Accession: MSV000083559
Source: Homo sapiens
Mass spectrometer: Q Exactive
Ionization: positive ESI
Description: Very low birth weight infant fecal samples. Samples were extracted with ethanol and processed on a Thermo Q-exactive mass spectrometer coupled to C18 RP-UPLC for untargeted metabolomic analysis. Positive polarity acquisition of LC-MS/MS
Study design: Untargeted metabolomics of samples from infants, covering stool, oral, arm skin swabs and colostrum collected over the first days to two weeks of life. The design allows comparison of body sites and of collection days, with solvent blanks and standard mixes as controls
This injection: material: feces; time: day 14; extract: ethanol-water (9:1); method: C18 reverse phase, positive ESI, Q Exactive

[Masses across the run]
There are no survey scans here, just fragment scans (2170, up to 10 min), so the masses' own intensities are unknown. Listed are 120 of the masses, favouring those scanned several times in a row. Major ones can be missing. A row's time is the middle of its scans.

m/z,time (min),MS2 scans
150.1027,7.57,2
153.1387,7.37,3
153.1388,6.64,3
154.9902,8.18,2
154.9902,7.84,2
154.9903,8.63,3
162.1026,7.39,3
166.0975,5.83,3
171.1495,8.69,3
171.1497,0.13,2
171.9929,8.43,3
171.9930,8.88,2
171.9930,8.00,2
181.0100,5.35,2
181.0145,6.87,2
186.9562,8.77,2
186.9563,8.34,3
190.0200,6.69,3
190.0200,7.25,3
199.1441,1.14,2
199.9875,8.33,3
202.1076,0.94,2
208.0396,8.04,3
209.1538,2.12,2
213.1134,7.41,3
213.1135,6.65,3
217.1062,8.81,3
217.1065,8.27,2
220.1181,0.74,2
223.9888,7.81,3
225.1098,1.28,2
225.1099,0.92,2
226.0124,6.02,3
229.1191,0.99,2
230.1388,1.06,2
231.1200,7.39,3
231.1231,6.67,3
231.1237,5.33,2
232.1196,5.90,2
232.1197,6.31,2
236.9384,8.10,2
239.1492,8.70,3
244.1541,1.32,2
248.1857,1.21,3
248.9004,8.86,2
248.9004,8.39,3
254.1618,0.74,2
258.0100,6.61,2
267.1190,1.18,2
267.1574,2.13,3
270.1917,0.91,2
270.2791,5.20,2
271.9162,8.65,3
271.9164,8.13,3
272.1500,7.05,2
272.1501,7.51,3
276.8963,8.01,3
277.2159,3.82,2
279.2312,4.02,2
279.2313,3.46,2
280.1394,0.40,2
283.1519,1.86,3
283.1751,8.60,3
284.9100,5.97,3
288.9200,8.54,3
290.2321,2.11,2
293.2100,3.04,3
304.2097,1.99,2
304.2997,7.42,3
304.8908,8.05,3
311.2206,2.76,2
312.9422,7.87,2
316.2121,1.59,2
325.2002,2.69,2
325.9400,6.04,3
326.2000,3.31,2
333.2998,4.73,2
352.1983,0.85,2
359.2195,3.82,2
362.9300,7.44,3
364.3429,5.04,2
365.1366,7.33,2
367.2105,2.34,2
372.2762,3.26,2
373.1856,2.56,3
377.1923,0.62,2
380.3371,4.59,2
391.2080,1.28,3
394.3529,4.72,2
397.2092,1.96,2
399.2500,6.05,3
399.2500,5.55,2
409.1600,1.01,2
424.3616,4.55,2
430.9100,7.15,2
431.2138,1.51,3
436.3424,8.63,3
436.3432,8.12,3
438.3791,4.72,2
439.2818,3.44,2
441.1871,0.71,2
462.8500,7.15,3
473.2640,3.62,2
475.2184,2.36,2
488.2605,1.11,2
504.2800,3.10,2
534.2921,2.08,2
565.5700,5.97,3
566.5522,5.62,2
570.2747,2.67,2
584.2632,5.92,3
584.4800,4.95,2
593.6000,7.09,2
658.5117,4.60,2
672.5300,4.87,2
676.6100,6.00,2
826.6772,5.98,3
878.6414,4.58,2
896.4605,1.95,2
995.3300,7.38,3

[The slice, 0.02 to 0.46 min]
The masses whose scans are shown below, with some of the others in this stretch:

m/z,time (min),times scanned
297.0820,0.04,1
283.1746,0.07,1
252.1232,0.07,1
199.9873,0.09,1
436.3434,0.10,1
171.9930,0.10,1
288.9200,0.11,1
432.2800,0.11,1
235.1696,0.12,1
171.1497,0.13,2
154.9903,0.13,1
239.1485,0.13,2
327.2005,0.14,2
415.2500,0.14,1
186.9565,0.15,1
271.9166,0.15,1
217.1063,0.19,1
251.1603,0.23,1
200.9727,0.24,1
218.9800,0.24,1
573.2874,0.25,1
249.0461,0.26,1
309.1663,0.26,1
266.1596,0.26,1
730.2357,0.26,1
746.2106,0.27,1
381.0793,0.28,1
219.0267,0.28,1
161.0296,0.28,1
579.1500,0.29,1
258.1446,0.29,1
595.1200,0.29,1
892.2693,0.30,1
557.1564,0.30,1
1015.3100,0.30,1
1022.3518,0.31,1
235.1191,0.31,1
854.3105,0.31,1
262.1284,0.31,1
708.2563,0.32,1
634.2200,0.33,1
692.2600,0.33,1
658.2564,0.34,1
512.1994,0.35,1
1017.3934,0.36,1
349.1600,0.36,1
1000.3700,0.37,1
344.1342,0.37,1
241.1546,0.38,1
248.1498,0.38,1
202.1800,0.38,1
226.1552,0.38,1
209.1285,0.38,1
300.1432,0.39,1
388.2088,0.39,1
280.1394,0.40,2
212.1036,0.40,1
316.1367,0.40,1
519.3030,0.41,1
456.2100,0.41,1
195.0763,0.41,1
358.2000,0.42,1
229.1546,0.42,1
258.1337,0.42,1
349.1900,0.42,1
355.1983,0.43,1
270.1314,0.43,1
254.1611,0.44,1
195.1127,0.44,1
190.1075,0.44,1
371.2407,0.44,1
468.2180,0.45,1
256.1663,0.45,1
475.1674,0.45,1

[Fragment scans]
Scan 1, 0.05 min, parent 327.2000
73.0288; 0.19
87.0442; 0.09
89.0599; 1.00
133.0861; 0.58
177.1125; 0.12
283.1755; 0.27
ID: [M+H]+ of C14H30O8; best candidate, uncertain: heptaethylene glycol, OCCOCCOCCOCCOCCOCCOCCO. Class: Organooxygen compounds.
Peak assignments: 283.1755 C12H27O7+ (loss of C2H4O); 177.1125 C8H17O4+ (loss of C6H14O4); 133.0861 C6H13O3+ (loss of C8H18O5); 89.0599 C4H9O2+; 87.0442 C4H7O2+; 73.0288 C3H5O2+
Ranked candidates for C14H30O8 [M+H]+: heptaethylene glycol, OCCOCCOCCOCCOCCOCCOCCO (59%); other (41%)

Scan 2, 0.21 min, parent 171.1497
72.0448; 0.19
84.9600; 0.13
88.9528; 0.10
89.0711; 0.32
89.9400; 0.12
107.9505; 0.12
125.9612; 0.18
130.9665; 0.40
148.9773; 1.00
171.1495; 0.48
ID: Best ion formula, uncertain: C9H19N2O+. Much of the strong signal is not assigned to this ion.

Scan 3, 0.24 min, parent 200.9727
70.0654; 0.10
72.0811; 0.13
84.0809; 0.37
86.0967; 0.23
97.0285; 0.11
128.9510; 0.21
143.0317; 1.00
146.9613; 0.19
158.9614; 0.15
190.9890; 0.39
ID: Best ion formula, uncertain: C7H2N2NaO2S+. This ion alone may not settle the call. Much of the strong signal is not assigned to this ion.

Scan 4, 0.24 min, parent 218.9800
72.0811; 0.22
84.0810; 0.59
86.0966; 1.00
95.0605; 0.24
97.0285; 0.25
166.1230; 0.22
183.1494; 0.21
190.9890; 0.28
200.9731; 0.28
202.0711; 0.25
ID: Reads as inorganic or metal-containing ion. This scan alone may not settle the call.

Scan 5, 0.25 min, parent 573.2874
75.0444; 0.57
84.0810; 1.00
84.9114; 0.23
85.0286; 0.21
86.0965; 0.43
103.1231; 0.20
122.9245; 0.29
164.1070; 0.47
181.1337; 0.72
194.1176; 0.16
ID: Best ion formula, uncertain: C23H45N2O14+.
Peak assignments: 194.1176 C11H16NO2+; 181.1337 C10H17N2O+; 164.1070 C10H14NO+; 103.1231 C5H15N2+; 86.0965 C5H12N+; 85.0286 C4H5O2+; 84.0810 C5H10N+; 75.0444 C3H7O2+

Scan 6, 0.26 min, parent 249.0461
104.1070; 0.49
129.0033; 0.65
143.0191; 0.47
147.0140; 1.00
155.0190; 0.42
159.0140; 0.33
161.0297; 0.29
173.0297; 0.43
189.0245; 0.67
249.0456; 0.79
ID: Precursor loses C2H4O2 to 189.0245.

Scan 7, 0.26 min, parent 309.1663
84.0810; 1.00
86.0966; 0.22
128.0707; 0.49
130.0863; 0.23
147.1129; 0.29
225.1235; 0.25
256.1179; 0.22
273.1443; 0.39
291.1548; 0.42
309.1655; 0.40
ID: [M+H]+ of C12H24N2O7, probably fructosyl-lysine, NC(CCCCNCC(=O)C(O)C(O)C(O)CO)C(=O)O. Class: Carboxylic acids and derivatives.
Peak assignments: 309.1655 C12H25N2O7+ (precursor); 291.1548 C12H23N2O6+ (loss of H2O); 273.1443 C12H21N2O5+ (loss of 2 H2O); 256.1179 C12H18NO5+ (loss of 2 H2O + NH3); 225.1235 C11H17N2O3+; 147.1129 C6H15N2O2+ (piece *NCCCCC(N)C(=O)O); 130.0863 C6H12NO2+ (piece *CCCCC(N)C(=O)O); 128.0707 C6H10NO2+ (loss of C6H15NO5); 86.0966 C5H12N+; 84.0810 C5H10N+
Ranked candidates for C12H24N2O7 [M+H]+: fructosyl-lysine, NC(CCCCNCC(=O)C(O)C(O)C(O)CO)C(=O)O (79%); other (21%)

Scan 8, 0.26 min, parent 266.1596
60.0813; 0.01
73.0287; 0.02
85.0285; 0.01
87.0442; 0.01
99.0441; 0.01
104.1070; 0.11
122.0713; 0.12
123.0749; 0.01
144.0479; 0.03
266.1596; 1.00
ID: Composition C11H24NO6+; not identified further.

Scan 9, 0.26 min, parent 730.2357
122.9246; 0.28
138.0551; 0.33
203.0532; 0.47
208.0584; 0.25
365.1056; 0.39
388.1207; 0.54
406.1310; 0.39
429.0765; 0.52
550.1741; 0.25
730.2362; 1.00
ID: Likely Glycan LNT, CC(=O)NC1C(OC2C(O)C(CO)OC(OC3C(CO)OC(O)C(O)C3O)C2O)OC(CO)C(O)C1OC1OC(CO)C(O)C(O)C1O or a close isomer (C26H45NO21, [M+Na]+). Class: Organooxygen compounds.
Peak assignments: 730.2362 C26H45NNaO21+ (precursor); 550.1741 C20H33NNaO15+ (loss of C6H12O6); 429.0765 C13H19NO15+•; 406.1310 C14H25NNaO11+; 388.1207 C14H23NNaO10+; 365.1056 C12H22NaO11+; 208.0584 C8H11NNaO4+; 203.0532 C6H12NaO6+; 138.0551 C7H8NO2+
Ranked candidates for C26H45NO21 [M+Na]+: Glycan LNT, CC(=O)NC1C(OC2C(O)C(CO)OC(OC3C(CO)OC(O)C(O)C3O)C2O)OC(CO)C(O)C1OC1OC(CO)C(O)C(O)C1O (5%); beta-Gal-(1->3)-GlcNAc-(1->3)-Gal-(1->3)-Glc, CC(=O)NC1C(OC2C(O)C(CO)OC(OC3C(O)C(O)OC(CO)C3O)C2O)OC(CO)C(O)C1OC1OC(CO)C(O)C(O)C1O (4%); CC(=O)NC1C(OC2C(O)C(O)OC(CO)C2O)OC(CO)C(O)C1OC1OC(CO)C(O)C(OC2OC(CO)C(O)C(O)C2O)C1O (3%); other (88%)

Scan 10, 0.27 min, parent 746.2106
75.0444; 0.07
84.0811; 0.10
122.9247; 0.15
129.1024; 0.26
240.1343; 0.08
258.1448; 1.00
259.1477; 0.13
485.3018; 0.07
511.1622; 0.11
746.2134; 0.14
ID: Elutes with scan 9, and together they fit one molecule, C26H45NO21, as [M+Na]+ there and [M+K]+ here. That would make the ion C26H45KNO21+.

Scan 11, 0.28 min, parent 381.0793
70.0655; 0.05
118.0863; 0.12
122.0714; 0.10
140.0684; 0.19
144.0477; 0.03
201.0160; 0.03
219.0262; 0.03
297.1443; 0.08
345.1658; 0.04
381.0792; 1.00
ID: Precursor loses C6H10O5 to 219.0262, C6H12O6 to 201.0160. By mass alone: 118.0863 C5H12NO2+, 70.0655 C4H8N+.

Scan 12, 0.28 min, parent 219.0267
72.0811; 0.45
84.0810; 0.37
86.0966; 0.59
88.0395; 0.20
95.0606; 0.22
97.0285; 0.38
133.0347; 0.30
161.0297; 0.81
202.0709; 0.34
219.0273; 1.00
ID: By mass alone: 88.0395 C3H6NO2+.

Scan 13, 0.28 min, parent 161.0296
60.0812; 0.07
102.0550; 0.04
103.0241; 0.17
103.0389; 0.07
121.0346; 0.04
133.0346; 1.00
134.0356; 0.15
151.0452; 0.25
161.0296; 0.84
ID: Probably not a sample metabolite as such: magnesium adduct ion, MgC4H9O5+.

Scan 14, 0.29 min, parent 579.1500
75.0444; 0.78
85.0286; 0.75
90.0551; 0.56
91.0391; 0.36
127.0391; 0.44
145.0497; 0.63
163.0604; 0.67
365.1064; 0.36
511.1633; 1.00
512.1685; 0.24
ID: By mass alone: 91.0391 C3H7O3+, 90.0551 C3H8NO2+, 85.0286 C4H5O2+, 75.0444 C3H7O2+.

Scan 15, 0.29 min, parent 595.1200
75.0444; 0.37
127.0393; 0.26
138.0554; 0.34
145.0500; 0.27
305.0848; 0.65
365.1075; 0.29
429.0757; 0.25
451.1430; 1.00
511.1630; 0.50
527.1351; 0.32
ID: By mass alone: 138.0554 C7H8NO2+, 127.0393 C6H7O3+, 75.0444 C3H7O2+.

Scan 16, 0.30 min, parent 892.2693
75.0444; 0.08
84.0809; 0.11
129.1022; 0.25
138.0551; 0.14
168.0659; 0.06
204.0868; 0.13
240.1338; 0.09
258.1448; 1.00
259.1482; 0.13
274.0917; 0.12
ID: Composition C32H55KNO25+; not identified further. This ion alone may not settle the call.

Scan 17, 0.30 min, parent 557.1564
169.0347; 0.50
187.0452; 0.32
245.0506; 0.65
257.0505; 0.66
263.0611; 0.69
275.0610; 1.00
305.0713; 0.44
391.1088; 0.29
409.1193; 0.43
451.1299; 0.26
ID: Ranked ion formulas (unconfirmed): C28H30O10P+, score 0.12.

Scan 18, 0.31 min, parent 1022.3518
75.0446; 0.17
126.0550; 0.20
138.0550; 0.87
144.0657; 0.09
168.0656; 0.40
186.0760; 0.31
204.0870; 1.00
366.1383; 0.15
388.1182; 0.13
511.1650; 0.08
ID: Tentatively CC(=O)NC1C(OC2C(O)C(CO)OC(OC3C(CO)OC(O)C(O)C3O)C2O)OC(CO)C(O)C1OC1OC(C)C(OC2OC(CO)C(O)C(O)C2OC2OC(C)C(O)C(O)C2O)C(O)C1O or a related isomer (C38H65NO29, [M+Na]+). This ion alone may not settle the call.
Peak assignments: 388.1182 C23H18NO5+; 204.0870 C8H14NO5+; 186.0760 C8H12NO4+; 168.0656 C8H10NO3+; 144.0657 C6H10NO3+; 138.0550 C7H8NO2+; 126.0550 C6H8NO2+; 75.0446 C3H7O2+

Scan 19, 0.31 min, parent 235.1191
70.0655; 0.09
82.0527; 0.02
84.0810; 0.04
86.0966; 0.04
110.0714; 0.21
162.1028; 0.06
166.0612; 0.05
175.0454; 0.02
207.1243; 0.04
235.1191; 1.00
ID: Formula C11H14N4O2, ion [M+H]+. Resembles Cyclo(his-pro) (O=C1NC(Cc2cnc[nH]2)C(=O)N2CCCC12) but not peak for peak; possibly an isomer.
Peak assignments: 235.1191 C11H15N4O2+ (precursor); 207.1243 C10H15N4O+ (loss of CO); 166.0612 C7H8N3O2+ (loss of C4H7N); 162.1028 C9H12N3+ (loss of C2H3NO2); 110.0714 C5H8N3+ (loss of C6H7NO2); 70.0655 C4H8N+ (loss of C7H7N3O2)

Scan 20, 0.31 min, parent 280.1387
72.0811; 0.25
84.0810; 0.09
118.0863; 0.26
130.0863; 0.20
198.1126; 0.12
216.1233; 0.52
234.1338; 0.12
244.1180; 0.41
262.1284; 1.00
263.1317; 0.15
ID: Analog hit: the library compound | CC(C)(C)C(N)C(=O)OCC(=O)C(O)C(O)C(O)CO | [M+H]+ | delta -14.0157 | -CH2. Likely C11H21NO7, observed as [M+H]+. The link is tentative.
Peak assignments: 262.1284 C11H20NO6+ (loss of H2O); 244.1180 C11H18NO5+ (loss of 2 H2O); 234.1338 C10H20NO5+ (loss of CH2O2); 216.1233 C10H18NO4+ (loss of CH2O2 + H2O); 198.1126 C10H16NO3+; 130.0863 C6H12NO2+ (loss of C5H10O5); 118.0863 C5H12NO2+ (loss of C6H10O5); 84.0810 C5H10N+ (loss of C6H12O7); 72.0811 C4H10N+

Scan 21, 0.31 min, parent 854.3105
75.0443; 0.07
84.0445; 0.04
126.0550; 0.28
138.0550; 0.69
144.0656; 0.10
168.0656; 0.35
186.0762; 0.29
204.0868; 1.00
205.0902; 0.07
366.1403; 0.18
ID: Likely formula C32H55NO25 ([M+H]+, ion C32H56NO25+). Class: Organooxygen compounds.
Peak assignments: 366.1403 C14H24NO10+; 204.0868 C8H14NO5+; 186.0762 C8H12NO4+; 168.0656 C8H10NO3+; 144.0656 C6H10NO3+; 138.0550 C7H8NO2+; 126.0550 C6H8NO2+; 84.0445 C4H6NO+; 75.0443 C3H7O2+
Ranked candidates for C32H55NO25 [M+H]+: CC(=O)NC1C(OC2C(O)C(CO)OC(OC3C(CO)OC(O)C(O)C3O)C2O)OC(CO)C(OC2OC(C)C(O)C(O)C2O)C1OC1OC(CO)C(O)C(O)C1O (5%); Glycan LNFP III, CC(=O)NC1C(OC2C(O)C(CO)OC(OC3C(CO)OC(O)C(O)C3O)C2O)OC(CO)C(OC2OC(CO)C(O)C(O)C2O)C1OC1OC(C)C(O)C(O)C1O (5%); CC(=O)NC1C(OC2C(CO)OC(OC3C(CO)OC(O)C(O)C3O)C(O)C2O)OC(CO)C(OC2OC(CO)C(O)C(O)C2O)C1OC1OC(C)C(O)C(O)C1O (4%); Lacto-N-fucopentaose-2, CC(=O)NC1C(OC2C(O)C(CO)OC(OC(C(O)CO)C(O)C(O)C=O)C2O)OC(CO)C(OC2OC(C)C(O)C(O)C2O)C1OC1OC(CO)C(O)C(O)C1O (4%); other (82%)

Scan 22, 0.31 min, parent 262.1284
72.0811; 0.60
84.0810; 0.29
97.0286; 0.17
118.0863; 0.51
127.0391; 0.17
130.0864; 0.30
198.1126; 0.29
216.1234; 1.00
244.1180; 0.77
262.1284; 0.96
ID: Elutes with scan 20, and the two masses fit one molecule, C11H21NO7, as [M+H]+ there and [M+H-H2O]+ here. So this ion is probably C11H20NO6+.
Peak assignments: 262.1284 C11H20NO6+ (precursor); 244.1180 C11H18NO5+ (loss of H2O); 216.1234 C10H18NO4+ (loss of CH2O2); 198.1126 C10H16NO3+ (loss of CH2O2 + H2O); 130.0864 C6H12NO2+ (loss of C5H8O4); 127.0391 C6H7O3+ (loss of C5H13NO3); 118.0863 C5H12NO2+ (loss of C6H8O4); 97.0286 C5H5O2+ (loss of C6H15NO4); 84.0810 C5H10N+ (loss of C6H10O6); 72.0811 C4H10N+ (loss of C7H10O6)

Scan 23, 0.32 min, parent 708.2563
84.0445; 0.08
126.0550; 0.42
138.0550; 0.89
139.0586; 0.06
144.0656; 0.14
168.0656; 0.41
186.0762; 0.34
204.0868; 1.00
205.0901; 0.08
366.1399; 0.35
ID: Appears at about the same time as scan 9, and together they fit one molecule, C26H45NO21, as [M+Na]+ there and [M+H]+ here. Going by this scan only: Tentatively (a-mannosyl)2-b-mannosyl-N-acetylglucosamine, CC(=O)NC1C(O)OC(CO)C(OC2OC(CO)C(O)C(OC3OC(CO)C(O)C(OC4OC(CO)C(O)C(O)C4O)C3O)C2O)C1O or a related isomer (C26H45NO21, [M+H]+). Class: Organooxygen compounds.
Peak assignments: 366.1399 C14H24NO10+; 204.0868 C8H14NO5+; 186.0762 C8H12NO4+; 168.0656 C8H10NO3+; 144.0656 C6H10NO3+; 138.0550 C7H8NO2+; 126.0550 C6H8NO2+; 84.0445 C4H6NO+

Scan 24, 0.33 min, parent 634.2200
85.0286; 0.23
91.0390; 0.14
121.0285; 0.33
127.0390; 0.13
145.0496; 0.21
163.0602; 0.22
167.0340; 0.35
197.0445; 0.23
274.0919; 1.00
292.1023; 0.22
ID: Likely formula C23H39NO19 ([M+H]+, ion C23H40NO19+).
Peak assignments: 292.1023 C11H18NO8+; 274.0919 C11H16NO7+; 197.0445 C9H9O5+; 167.0340 C8H7O4+; 163.0602 C6H11O5+; 145.0496 C6H9O4+; 127.0390 C6H7O3+; 121.0285 C7H5O2+; 91.0390 C3H7O3+; 85.0286 C4H5O2+

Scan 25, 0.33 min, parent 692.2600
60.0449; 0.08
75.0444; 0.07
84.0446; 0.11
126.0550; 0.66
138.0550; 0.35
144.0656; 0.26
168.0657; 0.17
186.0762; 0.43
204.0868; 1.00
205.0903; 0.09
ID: Tentatively alpha-Galp-(1->4)-[alpha-Fucp-(1->2)]-Galp-(1->4)-GlcpNAc, CC(=O)NC1C(O)OC(CO)C(OC2OC(CO)C(OC3OC(CO)C(O)C(O)C3O)C(O)C2OC2OC(C)C(O)C(O)C2O)C1O or a related isomer (C26H45NO20, [M+H]+). Class: Organooxygen compounds.
Peak assignments: 204.0868 C8H14NO5+; 186.0762 C8H12NO4+; 168.0657 C8H10NO3+; 144.0656 C6H10NO3+; 138.0550 C7H8NO2+; 126.0550 C6H8NO2+; 84.0446 C4H6NO+; 75.0444 C3H7O2+; 60.0449 C2H6NO+

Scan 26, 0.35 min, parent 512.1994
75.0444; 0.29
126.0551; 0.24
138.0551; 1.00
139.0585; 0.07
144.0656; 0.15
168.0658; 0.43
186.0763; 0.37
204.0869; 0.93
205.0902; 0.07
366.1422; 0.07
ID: Tentatively globo-H, CC(=O)NC1C(O)OC(CO)C(O)C1OC1OC(CO)C(O)C(O)C1OC1OC(C)C(O)C(O)C1O or a related isomer (C20H35NO15, [M+H-H2O]+).
Peak assignments: 204.0869 C8H14NO5+; 186.0763 C8H12NO4+; 168.0658 C8H10NO3+; 144.0656 C6H10NO3+; 138.0551 C7H8NO2+; 126.0551 C6H8NO2+; 75.0444 C3H7O2+
Ranked candidates for C20H35NO15 [M+H-H2O]+: globo-H, CC(=O)NC1C(O)OC(CO)C(O)C1OC1OC(CO)C(O)C(O)C1OC1OC(C)C(O)C(O)C1O (26%); Glycan Le-X Trisaccharide, CC(=O)NC1C(O)OC(CO)C(OC2OC(CO)C(O)C(O)C2O)C1OC1OC(C)C(O)C(O)C1O (8%); Glycan Le-A Trisaccharide, CC(=O)NC1C(O)OC(CO)C(OC2OC(C)C(O)C(O)C2O)C1OC1OC(CO)C(O)C(O)C1O (6%); other (60%)

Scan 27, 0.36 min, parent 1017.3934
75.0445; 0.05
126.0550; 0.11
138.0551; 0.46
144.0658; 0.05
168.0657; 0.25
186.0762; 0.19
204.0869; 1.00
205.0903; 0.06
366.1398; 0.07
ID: Elutes with scan 18, and the two masses fit one molecule, C38H65NO29, as [M+Na]+ there and [M+NH4]+ here. Without that clue: By mass alone: 144.0658 C6H10NO3+, 75.0445 C3H7O2+.

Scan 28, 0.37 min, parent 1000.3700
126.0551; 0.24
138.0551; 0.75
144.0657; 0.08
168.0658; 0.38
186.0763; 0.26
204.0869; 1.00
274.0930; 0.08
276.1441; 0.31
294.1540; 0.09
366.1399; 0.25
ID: Comes out with scan 18, and together they fit one molecule, C38H65NO29, as [M+Na]+ there and [M+H]+ here. Tentatively CC(=O)NC1C(OC2C(O)C(CO)OC(OC3C(CO)OC(O)C(O)C3O)C2O)OC(CO)C(O)C1OC1OC(C)C(OC2OC(CO)C(O)C(O)C2OC2OC(C)C(O)C(O)C2O)C(O)C1O or a related isomer (C38H65NO29, [M+H]+). Class: Organooxygen compounds.
Peak assignments: 366.1399 C14H24NO10+; 294.1540 C12H24NO7+; 276.1441 C12H22NO6+; 274.0930 C11H16NO7+; 204.0869 C8H14NO5+; 186.0763 C8H12NO4+; 168.0658 C8H10NO3+; 144.0657 C6H10NO3+; 138.0551 C7H8NO2+; 126.0551 C6H8NO2+

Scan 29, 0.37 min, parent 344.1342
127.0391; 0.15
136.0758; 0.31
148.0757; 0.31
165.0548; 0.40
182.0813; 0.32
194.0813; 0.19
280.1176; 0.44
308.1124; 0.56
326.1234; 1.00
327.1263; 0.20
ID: Likely formula C15H21NO8 ([M+H]+, ion C15H22NO8+).
Peak assignments: 326.1234 C15H20NO7+ (loss of H2O); 308.1124 C15H18NO6+ (loss of 2 H2O); 280.1176 C14H18NO5+ (loss of CH2O2 + H2O); 194.0813 C10H12NO3+ (loss of C5H10O5); 182.0813 C9H12NO3+ (loss of C6H10O5); 165.0548 C9H9O3+ (loss of C6H13NO5); 148.0757 C9H10NO+ (loss of C6H12O7); 136.0758 C8H10NO+; 127.0391 C6H7O3+
Ranked candidates for C15H21NO8 [M+H]+: N-(1-deoxy-fructopyranos-1-yl)-tyrosine betaine, O=C(O)C(Cc1ccc(O)cc1)NCC1(O)OCC(O)C(O)C1O (18%); N-Fructosyl tyrosine, O=C(O)C(Cc1ccc(O)cc1)NCC1(O)OC(CO)C(O)C1O (17%); O=C(O)C(Cc1ccc(O)cc1)NCC(=O)C(O)C(O)C(O)CO (3%); other (62%)

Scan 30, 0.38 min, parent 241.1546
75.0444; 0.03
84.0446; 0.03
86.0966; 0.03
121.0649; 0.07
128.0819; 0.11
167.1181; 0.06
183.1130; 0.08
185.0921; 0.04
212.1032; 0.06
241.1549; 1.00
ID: Best ion formula, uncertain: C12H21N2O3+.
Peak assignments: 241.1549 C12H21N2O3+ (precursor); 185.0921 C8H13N2O3+ (loss of C4H8); 183.1130 C9H15N2O2+ (loss of C3H6O); 167.1181 C9H15N2O+ (loss of C3H6O2); 121.0649 C8H9O+ (loss of C4H12N2O2); 86.0966 C5H12N+ (loss of C7H9NO3); 84.0446 C4H6NO+ (loss of C8H15NO2); 75.0444 C3H7O2+ (loss of C9H14N2O)

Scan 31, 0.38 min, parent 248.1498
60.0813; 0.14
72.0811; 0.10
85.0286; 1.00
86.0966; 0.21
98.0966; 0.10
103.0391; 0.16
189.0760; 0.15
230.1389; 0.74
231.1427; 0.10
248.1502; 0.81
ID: Level 3: CAR 4:0;O | C11H21NO5 | [M+H]+. Only the carbons, unsaturation and extra oxygens of the chain are known.
Peak assignments: 248.1502 C11H22NO5+ (precursor); 230.1389 C11H20NO4+ (loss of H2O); 189.0760 C8H13O5+ (loss of C3H9N); 103.0391 C4H7O3+ (loss of C7H15NO2); 98.0966 C6H12N+ (loss of C5H10O5); 86.0966 C5H12N+ (loss of C6H10O5); 85.0286 C4H5O2+ (loss of C7H17NO3); 72.0811 C4H10N+ (loss of C7H12O5); 60.0813 C3H10N+ (loss of C8H12O5)

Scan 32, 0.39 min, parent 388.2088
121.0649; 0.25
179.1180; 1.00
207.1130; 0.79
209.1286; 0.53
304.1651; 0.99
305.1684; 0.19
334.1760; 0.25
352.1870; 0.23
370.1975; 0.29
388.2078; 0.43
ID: Likely formula C17H29N3O7 ([M+H]+, ion C17H30N3O7+).
Peak assignments: 388.2078 C17H30N3O7+ (precursor); 370.1975 C17H28N3O6+ (loss of H2O); 352.1870 C17H26N3O5+ (loss of 2 H2O); 334.1760 C17H24N3O4+ (loss of 3 H2O); 304.1651 C16H22N3O3+; 209.1286 C11H17N2O2+ (loss of C6H13NO5); 207.1130 C11H15N2O2+ (loss of C6H15NO5); 179.1180 C10H15N2O+; 121.0649 C8H9O+
Ranked candidates for C17H29N3O7 [M+H]+: O=C(CNCCCCC1NC(=O)C2CCCN2C1=O)C(O)C(O)C(O)CO (in silico) (20%); other (80%)

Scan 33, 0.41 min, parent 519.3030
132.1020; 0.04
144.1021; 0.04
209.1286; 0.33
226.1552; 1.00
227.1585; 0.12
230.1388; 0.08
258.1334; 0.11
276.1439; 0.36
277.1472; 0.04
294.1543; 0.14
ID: Best ion formula, uncertain: C23H43N4O9+.
Peak assignments: 294.1543 C12H24NO7+; 276.1439 C12H22NO6+; 258.1334 C12H20NO5+; 230.1388 C11H20NO4+; 226.1552 C11H20N3O2+; 209.1286 C11H17N2O2+; 144.1021 C7H14NO2+; 132.1020 C6H14NO2+

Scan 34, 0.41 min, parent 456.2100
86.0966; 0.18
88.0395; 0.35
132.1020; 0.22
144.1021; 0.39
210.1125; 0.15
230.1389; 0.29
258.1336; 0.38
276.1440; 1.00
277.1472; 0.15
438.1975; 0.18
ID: Likely formula C18H33NO12 ([M+H]+, ion C18H34NO12+).
Peak assignments: 438.1975 C18H32NO11+ (loss of H2O); 276.1440 C12H22NO6+ (loss of C6H12O6); 258.1336 C12H20NO5+ (loss of C6H14O7); 230.1389 C11H20NO4+; 210.1125 C11H16NO3+; 144.1021 C7H14NO2+; 132.1020 C6H14NO2+; 88.0395 C3H6NO2+; 86.0966 C5H12N+
Ranked candidates for C18H33NO12 [M+H]+: CC(C)CC(NCC1(O)OCC(O)C(OC2OC(CO)C(O)C(O)C2O)C1O)C(=O)O (23%); CC(C)CC(NCC1(O)OC(CO)C(OC2OC(CO)C(O)C(O)C2O)C1O)C(=O)O (13%); other (64%)

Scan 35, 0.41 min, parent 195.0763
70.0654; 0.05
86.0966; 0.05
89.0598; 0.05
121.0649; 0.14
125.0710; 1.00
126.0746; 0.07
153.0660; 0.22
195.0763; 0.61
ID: Tentatively O=C(O)CC1NC(=O)C2CCCN2C1=O or a related isomer (C9H12N2O4, [M+H-H2O]+).
Peak assignments: 195.0763 C9H11N2O3+ (precursor); 153.0660 C7H9N2O2+ (loss of C2H2O); 125.0710 C6H9N2O+ (loss of C3H2O2); 121.0649 C8H9O+ (loss of CH2N2O2); 70.0654 C4H8N+ (loss of C5H3NO3)

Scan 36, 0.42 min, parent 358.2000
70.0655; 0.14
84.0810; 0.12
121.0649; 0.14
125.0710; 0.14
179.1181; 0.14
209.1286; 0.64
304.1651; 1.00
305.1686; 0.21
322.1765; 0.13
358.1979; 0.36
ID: By mass alone: 84.0810 C5H10N+, 70.0655 C4H8N+.

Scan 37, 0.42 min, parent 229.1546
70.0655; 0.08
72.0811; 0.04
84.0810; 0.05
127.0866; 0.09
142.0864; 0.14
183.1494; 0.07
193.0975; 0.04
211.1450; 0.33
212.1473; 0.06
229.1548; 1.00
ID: Likely formula C11H20N2O3 ([M+H]+, ion C11H21N2O3+).
Peak assignments: 229.1548 C11H21N2O3+ (precursor); 211.1450 C11H19N2O2+ (loss of H2O); 183.1494 C10H19N2O+ (loss of CH2O2); 142.0864 C7H12NO2+ (loss of C4H9NO); 127.0866 C6H11N2O+ (loss of C5H10O2); 84.0810 C5H10N+ (loss of C6H11NO3); 72.0811 C4H10N+ (loss of C7H11NO3); 70.0655 C4H8N+ (loss of C7H13NO3)

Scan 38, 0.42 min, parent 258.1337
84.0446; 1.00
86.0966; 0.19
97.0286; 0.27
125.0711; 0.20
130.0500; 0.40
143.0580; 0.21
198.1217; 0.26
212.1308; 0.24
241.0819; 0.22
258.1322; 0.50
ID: Likely formula C12H19NO5 ([M+H]+, ion C12H20NO5+). Class: Carboxylic acids and derivatives.
Peak assignments: 258.1322 C12H20NO5+ (precursor); 130.0500 C5H8NO3+ (loss of C7H12O2); 97.0286 C5H5O2+ (loss of C7H15NO3); 86.0966 C5H12N+ (loss of C7H8O5); 84.0446 C4H6NO+ (loss of C8H14O4)
Ranked candidates for C12H19NO5 [M+H]+: 2-[[(E)-hept-2-enoyl]amino]pentanedioic acid, CCCCC=CC(=O)NC(CCC(=O)O)C(=O)O (8%); 2-(cyclohexanecarbonylamino)pentanedioic acid, O=C(O)CCC(NC(=O)C1CCCCC1)C(=O)O (8%); other (84%)

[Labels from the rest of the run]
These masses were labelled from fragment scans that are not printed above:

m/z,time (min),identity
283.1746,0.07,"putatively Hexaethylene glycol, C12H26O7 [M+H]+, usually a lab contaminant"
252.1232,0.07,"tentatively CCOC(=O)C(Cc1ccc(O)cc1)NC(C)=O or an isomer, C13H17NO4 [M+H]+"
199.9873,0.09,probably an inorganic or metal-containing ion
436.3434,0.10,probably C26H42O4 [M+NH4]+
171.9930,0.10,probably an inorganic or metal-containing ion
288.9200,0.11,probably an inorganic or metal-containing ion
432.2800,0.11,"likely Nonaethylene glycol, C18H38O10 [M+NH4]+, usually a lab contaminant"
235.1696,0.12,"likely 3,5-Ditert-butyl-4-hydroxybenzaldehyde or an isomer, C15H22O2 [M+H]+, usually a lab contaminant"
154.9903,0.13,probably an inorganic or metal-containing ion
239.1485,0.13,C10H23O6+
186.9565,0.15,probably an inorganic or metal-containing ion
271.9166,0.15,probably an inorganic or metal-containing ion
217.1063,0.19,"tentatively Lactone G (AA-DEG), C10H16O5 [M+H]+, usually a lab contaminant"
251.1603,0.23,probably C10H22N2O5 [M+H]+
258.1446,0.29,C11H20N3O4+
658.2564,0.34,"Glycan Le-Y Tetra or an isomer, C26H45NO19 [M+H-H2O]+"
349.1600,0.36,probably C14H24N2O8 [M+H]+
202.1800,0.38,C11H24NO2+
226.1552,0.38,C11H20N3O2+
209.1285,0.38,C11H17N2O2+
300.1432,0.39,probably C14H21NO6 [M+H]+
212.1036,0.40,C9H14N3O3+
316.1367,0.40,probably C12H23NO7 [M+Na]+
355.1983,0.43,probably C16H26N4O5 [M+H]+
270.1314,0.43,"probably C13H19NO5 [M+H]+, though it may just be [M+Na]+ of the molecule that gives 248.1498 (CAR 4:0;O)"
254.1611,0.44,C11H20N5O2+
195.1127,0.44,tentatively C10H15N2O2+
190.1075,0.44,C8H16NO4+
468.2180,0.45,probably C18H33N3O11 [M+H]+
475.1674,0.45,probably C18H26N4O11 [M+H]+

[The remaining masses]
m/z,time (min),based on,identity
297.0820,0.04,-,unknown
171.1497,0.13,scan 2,tentatively C9H19N2O+ (the spectrum may be mixed)
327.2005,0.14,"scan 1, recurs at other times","tentatively heptaethylene glycol, C14H30O8 [M+H]+, usually a lab contaminant (perhaps background, or a peak's tail)"
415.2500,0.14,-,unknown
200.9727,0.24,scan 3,tentatively C7H2N2NaO2S+ (the spectrum may be mixed)
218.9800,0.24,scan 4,probably an inorganic or metal-containing ion
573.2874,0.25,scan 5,tentatively C23H45N2O14+
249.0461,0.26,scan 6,unknown
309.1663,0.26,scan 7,"likely fructosyl-lysine, C12H24N2O7 [M+H]+"
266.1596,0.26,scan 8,probably C11H24NO6+
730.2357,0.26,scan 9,"likely Glycan LNT or an isomer, C26H45NO21 [M+Na]+"
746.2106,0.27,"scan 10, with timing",probably [M+K]+ of the molecule that gives 730.2357 (likely Glycan LNT or an isomer)
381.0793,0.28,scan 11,unknown
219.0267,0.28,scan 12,unknown
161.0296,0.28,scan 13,probably a magnesium adduct ion
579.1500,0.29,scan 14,unknown
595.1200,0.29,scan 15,unknown
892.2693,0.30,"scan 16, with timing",probably [M+K]+ of the molecule that gives 854.3105 (C32H55NO25)
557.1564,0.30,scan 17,unknown
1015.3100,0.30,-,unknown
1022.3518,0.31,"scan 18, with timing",probably [M+Na]+ of the molecule that gives 1000.3700 (C38H65NO29)
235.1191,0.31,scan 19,"tentatively Cyclo(his-pro) or an isomer, C11H14N4O2 [M+H]+"
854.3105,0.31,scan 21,probably C32H55NO25 [M+H]+
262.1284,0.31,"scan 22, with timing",probably [M+H-H2O]+ of the molecule that gives 280.1394 (C11H21NO7)
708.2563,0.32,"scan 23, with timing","tentatively (a-mannosyl)2-b-mannosyl-N-acetylglucosamine or an isomer, C26H45NO21 [M+H]+, though it may just be [M+H]+ of the molecule that gives 730.2357 (likely Glycan LNT or an isomer)"
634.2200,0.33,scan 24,probably C23H39NO19 [M+H]+
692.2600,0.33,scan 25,"tentatively alpha-Galp-(1->4)-[alpha-Fucp-(1->2)]-Galp-(1->4)-GlcpNAc or an isomer, C26H45NO20 [M+H]+"
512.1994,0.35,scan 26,"tentatively globo-H or an isomer, C20H35NO15 [M+H-H2O]+"
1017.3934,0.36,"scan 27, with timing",probably [M+NH4]+ of the molecule that gives 1000.3700 (C38H65NO29)
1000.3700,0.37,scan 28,"tentatively CC(=O)NC1C(OC2C(O)C(CO)OC(OC3C(CO)OC(O)C(O)C3O)C2O)OC(CO)C(O)C1OC1OC(C)C(OC2OC(CO)C(O)C(O)C2OC2OC(C)C(O)C(O)C2O)C(O)C1O or an isomer, C38H65NO29 [M+H]+"
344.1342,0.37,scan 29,probably C15H21NO8 [M+H]+
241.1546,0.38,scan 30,tentatively C12H21N2O3+
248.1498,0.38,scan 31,"CAR 4:0;O, C11H21NO5 [M+H]+"
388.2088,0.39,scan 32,probably C17H29N3O7 [M+H]+
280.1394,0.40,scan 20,probably C11H21NO7 [M+H]+
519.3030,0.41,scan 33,tentatively C23H43N4O9+
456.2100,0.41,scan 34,probably C18H33NO12 [M+H]+
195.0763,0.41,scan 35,"tentatively O=C(O)CC1NC(=O)C2CCCN2C1=O or an isomer, C9H12N2O4 [M+H-H2O]+"
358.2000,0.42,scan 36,unknown
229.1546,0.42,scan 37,probably C11H20N2O3 [M+H]+
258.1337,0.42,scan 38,probably C12H19NO5 [M+H]+
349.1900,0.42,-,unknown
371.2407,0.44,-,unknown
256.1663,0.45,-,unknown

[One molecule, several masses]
- At 0.26 min, 2 masses probably come from one molecule, likely Glycan LNT or an isomer (C26H45NO21): 730.2357 [M+Na]+ and 746.2106 [M+K]+.
- At 0.31 min, 2 masses probably come from one molecule, C32H55NO25: 854.3105 [M+H]+ and 892.2693 [M+K]+.
- At 0.37 min, 3 masses probably come from one molecule, tentatively CC(=O)NC1C(OC2C(O)C(CO)OC(OC3C(CO)OC(O)C(O)C3O)C2O)OC(CO)C(O)C1OC1OC(C)C(OC2OC(CO)C(O)C(O)C2OC2OC(C)C(O)C(O)C2O)C(O)C1O or an isomer (C38H65NO29): 1000.3700 [M+H]+, 1022.3518 [M+Na]+ and 1017.3934 [M+NH4]+.
- At 0.40 min, 2 masses probably come from one molecule, C11H21NO7: 280.1394 [M+H]+ and 262.1284 [M+H-H2O]+.